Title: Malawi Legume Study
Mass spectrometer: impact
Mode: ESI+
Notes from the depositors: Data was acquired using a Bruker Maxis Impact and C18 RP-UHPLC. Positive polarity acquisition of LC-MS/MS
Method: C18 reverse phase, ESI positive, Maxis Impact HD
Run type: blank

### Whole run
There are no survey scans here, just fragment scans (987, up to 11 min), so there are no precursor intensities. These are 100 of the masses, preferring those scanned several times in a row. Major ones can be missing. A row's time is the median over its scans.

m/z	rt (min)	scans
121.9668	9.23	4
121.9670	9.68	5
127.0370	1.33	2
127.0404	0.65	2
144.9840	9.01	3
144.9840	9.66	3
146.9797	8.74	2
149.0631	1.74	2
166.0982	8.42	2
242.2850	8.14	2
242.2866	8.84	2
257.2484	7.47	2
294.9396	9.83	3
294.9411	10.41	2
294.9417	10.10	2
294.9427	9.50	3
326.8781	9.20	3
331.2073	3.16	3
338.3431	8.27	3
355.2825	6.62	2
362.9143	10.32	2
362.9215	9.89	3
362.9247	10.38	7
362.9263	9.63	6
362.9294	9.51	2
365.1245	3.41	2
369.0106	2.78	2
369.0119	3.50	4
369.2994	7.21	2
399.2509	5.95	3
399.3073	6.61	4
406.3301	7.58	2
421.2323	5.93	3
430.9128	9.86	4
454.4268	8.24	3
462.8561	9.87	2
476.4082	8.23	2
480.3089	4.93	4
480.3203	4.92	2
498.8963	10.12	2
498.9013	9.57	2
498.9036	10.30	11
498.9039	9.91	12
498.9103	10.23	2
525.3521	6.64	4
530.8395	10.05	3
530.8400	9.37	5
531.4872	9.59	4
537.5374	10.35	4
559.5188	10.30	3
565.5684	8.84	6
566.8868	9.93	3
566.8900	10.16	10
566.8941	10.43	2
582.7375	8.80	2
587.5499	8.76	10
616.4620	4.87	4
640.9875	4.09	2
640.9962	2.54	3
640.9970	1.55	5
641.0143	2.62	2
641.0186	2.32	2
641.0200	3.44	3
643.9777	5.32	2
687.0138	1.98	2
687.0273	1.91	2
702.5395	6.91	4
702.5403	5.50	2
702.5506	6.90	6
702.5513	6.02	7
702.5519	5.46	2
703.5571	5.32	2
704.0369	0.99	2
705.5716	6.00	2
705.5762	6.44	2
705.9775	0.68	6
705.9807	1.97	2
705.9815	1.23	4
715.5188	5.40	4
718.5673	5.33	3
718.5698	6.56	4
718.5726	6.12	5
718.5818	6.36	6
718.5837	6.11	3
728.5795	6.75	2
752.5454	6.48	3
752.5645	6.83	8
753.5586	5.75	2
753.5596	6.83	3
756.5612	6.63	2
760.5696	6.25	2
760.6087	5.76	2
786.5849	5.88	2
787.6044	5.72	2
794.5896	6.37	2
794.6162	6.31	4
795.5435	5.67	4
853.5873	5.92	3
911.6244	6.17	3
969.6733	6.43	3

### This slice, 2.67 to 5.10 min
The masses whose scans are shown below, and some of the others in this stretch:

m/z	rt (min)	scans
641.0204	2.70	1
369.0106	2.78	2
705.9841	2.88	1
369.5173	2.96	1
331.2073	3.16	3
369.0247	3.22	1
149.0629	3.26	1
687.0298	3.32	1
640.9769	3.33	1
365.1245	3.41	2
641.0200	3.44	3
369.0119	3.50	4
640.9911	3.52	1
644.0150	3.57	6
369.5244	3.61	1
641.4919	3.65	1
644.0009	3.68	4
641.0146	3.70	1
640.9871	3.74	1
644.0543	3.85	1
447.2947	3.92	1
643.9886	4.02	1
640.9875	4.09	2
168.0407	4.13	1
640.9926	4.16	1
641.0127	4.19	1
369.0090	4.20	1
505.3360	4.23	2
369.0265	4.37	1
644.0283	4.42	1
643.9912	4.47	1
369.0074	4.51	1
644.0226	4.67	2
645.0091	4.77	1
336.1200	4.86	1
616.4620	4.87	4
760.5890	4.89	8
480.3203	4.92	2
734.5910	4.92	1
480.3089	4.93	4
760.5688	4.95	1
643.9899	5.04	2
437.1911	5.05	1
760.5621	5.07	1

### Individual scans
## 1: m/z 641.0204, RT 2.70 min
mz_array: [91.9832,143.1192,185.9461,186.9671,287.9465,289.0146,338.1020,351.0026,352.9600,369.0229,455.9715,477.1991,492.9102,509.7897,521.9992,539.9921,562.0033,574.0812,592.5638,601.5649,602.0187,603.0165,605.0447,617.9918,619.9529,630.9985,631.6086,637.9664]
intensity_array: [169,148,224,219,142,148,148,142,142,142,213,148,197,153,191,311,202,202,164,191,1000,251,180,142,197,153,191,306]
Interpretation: Precursor loses HCl to 605.0447. Formula: undetermined. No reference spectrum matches.

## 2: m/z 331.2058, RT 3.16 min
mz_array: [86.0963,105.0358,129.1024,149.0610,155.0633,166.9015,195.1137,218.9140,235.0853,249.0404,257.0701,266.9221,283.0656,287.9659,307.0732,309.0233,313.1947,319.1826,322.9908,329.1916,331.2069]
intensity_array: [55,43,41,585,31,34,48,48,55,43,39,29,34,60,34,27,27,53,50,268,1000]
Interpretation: Ranked ion formulas (unconfirmed): C16H31N2O3S+ 0.37. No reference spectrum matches.

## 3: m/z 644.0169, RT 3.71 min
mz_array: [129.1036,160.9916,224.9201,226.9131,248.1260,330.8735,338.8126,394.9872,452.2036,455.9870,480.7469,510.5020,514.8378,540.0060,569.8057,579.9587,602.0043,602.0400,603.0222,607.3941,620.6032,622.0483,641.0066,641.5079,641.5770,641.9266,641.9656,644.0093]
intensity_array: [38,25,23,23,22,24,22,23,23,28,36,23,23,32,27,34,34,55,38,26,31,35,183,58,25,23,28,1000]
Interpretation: Precursor loses C2H2O to 602.0043. Formula: undetermined. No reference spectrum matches.

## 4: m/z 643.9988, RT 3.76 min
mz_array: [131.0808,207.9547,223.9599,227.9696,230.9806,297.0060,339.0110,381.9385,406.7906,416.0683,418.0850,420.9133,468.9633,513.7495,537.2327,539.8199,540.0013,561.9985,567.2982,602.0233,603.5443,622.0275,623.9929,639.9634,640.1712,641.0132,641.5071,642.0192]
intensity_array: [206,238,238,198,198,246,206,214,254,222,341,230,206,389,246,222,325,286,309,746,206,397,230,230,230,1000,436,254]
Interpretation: Precursor loses HF to 623.9929. Formula: undetermined. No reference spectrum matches.

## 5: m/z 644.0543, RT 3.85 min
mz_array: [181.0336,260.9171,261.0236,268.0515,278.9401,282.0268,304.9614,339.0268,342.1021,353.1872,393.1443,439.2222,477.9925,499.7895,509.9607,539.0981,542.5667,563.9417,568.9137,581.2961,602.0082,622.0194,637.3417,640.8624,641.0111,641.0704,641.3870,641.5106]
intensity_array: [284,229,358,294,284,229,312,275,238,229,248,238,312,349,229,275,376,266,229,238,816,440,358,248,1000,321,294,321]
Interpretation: Precursor loses C3H6 to 602.0082. Formula: undetermined. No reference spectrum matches.

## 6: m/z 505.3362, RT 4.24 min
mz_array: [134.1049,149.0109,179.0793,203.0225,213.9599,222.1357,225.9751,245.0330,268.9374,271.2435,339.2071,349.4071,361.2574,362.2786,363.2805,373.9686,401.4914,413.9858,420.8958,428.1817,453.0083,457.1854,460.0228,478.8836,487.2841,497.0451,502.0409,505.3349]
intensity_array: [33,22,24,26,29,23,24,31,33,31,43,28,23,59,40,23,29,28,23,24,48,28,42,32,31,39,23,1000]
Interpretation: Best ion formula, uncertain: C24H50NaO9+. This ion alone may not settle the call.

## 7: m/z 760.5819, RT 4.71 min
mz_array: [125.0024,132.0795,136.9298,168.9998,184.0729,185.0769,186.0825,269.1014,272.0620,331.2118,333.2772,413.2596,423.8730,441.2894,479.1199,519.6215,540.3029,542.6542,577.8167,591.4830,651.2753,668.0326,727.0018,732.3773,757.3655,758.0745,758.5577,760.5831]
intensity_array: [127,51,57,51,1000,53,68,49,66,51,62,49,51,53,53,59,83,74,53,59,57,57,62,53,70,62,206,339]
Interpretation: [M+H]+ of PC 34:1, C42H82NO8P (rule-based lipid annotation). Sum composition; the individual chains are not resolved.
Annotated peaks: 184.0729 C5H15NO4P+ | 333.2772 C22H37O2+ | 760.5831 precursor

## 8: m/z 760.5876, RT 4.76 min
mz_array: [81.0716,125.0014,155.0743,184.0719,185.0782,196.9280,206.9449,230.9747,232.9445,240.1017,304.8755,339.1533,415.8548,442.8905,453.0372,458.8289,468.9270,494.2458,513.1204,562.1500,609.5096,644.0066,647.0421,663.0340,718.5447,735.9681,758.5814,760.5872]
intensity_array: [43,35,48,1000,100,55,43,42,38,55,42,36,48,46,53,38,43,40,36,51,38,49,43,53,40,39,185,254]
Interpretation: Fragments are those of a phosphatidylcholine. Mass fits PC 34:1, C42H82NO8P, as [M+H]+. Only the total of carbons and double bonds is known.
Annotated peaks: 240.1017 C15H14NO2+

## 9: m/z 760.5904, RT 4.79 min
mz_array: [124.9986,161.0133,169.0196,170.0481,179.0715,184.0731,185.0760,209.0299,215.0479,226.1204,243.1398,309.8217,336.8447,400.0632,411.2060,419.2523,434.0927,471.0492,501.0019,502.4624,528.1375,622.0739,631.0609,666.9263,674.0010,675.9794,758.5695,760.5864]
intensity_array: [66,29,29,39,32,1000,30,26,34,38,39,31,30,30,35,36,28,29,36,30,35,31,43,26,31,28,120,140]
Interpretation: Probably PC 34:1, C42H82NO8P, as [M+H]+. Confidence 0.88.
Annotated peaks: 184.0731 C5H15NO4P+ | 760.5864 precursor

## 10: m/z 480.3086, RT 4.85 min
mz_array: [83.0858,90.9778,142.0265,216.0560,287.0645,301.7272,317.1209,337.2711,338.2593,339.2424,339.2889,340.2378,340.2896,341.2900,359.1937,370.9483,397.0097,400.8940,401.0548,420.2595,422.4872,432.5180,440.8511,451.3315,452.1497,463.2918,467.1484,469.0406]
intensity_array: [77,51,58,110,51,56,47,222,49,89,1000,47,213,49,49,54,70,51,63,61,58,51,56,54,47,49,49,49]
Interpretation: Level 3: LPE 18:1 | C23H46NO7P | [M+H]+. Double-bond position and branching are not determined.
Annotated peaks: 83.0858 C6H11+ | 142.0265 C2H9NO4P+ | 339.2889 C21H39O3+

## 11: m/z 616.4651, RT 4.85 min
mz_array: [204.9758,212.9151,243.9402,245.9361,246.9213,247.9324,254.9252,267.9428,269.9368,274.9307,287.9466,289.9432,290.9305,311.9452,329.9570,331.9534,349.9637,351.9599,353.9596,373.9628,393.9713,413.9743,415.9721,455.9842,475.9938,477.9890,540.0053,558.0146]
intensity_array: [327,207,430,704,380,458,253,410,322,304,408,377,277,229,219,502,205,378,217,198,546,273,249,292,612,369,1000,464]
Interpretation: The ion is C30H66NO11+. This scan alone may not settle the call. Some main peaks are unassigned, so the spectrum may be mixed.

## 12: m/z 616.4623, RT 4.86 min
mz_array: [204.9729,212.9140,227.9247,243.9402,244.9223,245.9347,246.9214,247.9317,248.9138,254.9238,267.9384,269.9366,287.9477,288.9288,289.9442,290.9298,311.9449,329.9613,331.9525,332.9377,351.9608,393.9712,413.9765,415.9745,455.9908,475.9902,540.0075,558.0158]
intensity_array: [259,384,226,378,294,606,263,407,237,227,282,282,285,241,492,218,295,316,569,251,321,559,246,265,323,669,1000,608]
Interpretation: Best ion formula, uncertain: C30H66NO11+. This scan alone may not settle the call. Some main peaks are unassigned, so the spectrum may be mixed.

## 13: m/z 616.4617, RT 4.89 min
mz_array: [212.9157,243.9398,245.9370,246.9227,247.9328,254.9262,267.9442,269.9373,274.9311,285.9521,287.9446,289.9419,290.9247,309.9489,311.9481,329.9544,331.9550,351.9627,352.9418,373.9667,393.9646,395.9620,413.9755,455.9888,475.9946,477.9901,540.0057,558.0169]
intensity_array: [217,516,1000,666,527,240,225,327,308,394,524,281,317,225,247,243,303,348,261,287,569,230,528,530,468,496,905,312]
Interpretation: Best ion formula, uncertain: C30H66NO11+. This scan alone may not settle the call. Some main peaks are unassigned, so the spectrum may be mixed.

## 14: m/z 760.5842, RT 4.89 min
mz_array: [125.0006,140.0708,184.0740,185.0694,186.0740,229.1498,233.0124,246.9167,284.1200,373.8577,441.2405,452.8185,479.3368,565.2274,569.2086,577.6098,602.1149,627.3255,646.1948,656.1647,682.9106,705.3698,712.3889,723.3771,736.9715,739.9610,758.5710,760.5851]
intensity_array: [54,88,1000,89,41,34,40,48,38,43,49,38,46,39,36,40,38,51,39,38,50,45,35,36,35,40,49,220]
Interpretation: Lipid: PC 34:1 (C42H82NO8P, [M+H]+). Sum composition; the individual chains are not resolved.
Annotated peaks: 125.0006 C2H6O4P+ | 140.0708 C7H10NO2+ | 184.0740 C5H15NO4P+ | 760.5851 precursor

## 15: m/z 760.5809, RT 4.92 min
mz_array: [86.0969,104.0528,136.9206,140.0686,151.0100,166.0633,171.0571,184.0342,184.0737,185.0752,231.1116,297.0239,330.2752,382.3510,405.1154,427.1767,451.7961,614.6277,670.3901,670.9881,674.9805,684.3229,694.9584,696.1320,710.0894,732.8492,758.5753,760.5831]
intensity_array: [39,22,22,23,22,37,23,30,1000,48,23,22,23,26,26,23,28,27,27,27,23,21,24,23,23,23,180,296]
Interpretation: A weak lead: PC 34:1, C42H82NO8P, [M+H]+. This scan alone may not settle the call. Confidence 0.68.
Annotated peaks: 184.0737 C5H15NO4P+ | 760.5831 precursor

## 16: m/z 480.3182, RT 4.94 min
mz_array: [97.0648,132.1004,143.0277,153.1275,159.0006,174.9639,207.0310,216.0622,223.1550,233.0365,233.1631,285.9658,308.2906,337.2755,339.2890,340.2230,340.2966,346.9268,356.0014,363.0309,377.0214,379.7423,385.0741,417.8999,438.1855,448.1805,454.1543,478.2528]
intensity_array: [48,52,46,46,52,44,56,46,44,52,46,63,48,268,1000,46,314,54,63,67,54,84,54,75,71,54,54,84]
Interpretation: Ranked ion formulas (unconfirmed): C23H46NO9+ 0.21. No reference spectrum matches.

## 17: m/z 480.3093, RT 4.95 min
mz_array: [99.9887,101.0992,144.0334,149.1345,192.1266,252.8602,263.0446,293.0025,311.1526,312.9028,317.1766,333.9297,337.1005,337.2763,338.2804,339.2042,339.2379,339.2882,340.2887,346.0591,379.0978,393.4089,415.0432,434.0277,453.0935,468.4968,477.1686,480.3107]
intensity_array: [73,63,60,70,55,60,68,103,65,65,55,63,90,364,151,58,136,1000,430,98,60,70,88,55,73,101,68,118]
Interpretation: lysophosphatidylethanolamine; LPE 18:1; C23H46NO7P; [M+H]+. Double-bond position and branching are not determined.
Annotated peaks: 337.2763 C21H37O3+ | 339.2882 C21H39O3+ | 480.3107 precursor

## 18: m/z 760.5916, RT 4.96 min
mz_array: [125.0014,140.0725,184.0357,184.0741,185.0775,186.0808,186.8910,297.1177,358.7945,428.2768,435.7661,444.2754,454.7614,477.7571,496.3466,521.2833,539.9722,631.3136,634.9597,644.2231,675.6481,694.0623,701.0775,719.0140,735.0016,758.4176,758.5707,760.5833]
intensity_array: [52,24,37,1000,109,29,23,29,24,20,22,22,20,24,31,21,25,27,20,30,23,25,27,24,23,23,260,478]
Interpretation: A weak lead: PC 34:1, C42H82NO8P, [M+H]+. This scan alone may not settle the call. Confidence 0.61.
Annotated peaks: 184.0741 C5H15NO4P+ | 760.5833 precursor

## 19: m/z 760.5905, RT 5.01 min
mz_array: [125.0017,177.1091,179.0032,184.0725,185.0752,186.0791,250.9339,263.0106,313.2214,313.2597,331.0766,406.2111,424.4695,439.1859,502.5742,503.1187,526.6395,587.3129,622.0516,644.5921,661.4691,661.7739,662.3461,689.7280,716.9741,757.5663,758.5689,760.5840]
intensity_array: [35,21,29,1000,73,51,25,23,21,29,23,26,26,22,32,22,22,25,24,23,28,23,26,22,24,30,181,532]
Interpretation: Ion C42H83NO8P+, likely [M+H]+ of C42H82NO8P; structure open. Confidence 0.91. Likely class: Glycerophospholipids.
Annotated peaks: 184.0725 C5H15NO4P+ | 760.5840 precursor

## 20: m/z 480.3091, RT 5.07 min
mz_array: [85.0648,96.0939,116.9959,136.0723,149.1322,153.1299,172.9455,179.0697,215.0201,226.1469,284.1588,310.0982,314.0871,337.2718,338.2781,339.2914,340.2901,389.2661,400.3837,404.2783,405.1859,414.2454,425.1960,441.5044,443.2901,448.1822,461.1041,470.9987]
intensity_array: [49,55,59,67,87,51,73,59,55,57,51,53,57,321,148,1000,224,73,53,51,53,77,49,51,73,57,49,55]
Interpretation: lysophosphatidylethanolamine; LPE 18:1; C23H46NO7P; [M+H]+. The chain is known only by its carbons and double bonds.
Annotated peaks: 85.0648 C5H9O+ | 149.1322 C11H17+ | 179.0697 C10H11O3+ | 337.2718 C21H37O3+ | 339.2914 C21H39O3+

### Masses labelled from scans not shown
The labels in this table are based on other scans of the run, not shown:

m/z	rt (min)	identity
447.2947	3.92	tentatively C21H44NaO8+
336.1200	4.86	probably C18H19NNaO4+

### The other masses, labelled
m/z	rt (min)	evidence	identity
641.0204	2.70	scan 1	unassigned
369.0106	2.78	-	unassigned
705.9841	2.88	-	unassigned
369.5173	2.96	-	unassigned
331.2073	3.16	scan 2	unassigned
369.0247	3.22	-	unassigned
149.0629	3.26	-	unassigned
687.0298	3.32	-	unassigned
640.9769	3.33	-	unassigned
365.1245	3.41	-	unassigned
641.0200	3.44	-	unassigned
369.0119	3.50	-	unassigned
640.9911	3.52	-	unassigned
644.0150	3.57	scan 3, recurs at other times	unassigned (perhaps background, or a peak's tail)
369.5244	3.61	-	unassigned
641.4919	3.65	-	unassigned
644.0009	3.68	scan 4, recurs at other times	unassigned (perhaps background, or a peak's tail)
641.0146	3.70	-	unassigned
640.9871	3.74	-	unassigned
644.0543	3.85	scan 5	unassigned
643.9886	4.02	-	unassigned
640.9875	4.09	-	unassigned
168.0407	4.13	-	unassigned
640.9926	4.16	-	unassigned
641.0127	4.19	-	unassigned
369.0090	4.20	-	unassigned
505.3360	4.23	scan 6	tentatively C24H50NaO9+
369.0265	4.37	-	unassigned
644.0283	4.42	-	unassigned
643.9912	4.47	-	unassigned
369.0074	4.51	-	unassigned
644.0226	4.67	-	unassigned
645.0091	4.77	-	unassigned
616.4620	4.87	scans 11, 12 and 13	probably C30H66NO11+ (the spectrum may be mixed)
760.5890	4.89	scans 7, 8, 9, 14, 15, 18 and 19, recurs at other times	PC 34:1, C42H82NO8P [M+H]+ (perhaps background, or a peak's tail)
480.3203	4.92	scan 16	unassigned
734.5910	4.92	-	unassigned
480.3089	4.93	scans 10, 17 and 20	LPE 18:1, C23H46NO7P [M+H]+
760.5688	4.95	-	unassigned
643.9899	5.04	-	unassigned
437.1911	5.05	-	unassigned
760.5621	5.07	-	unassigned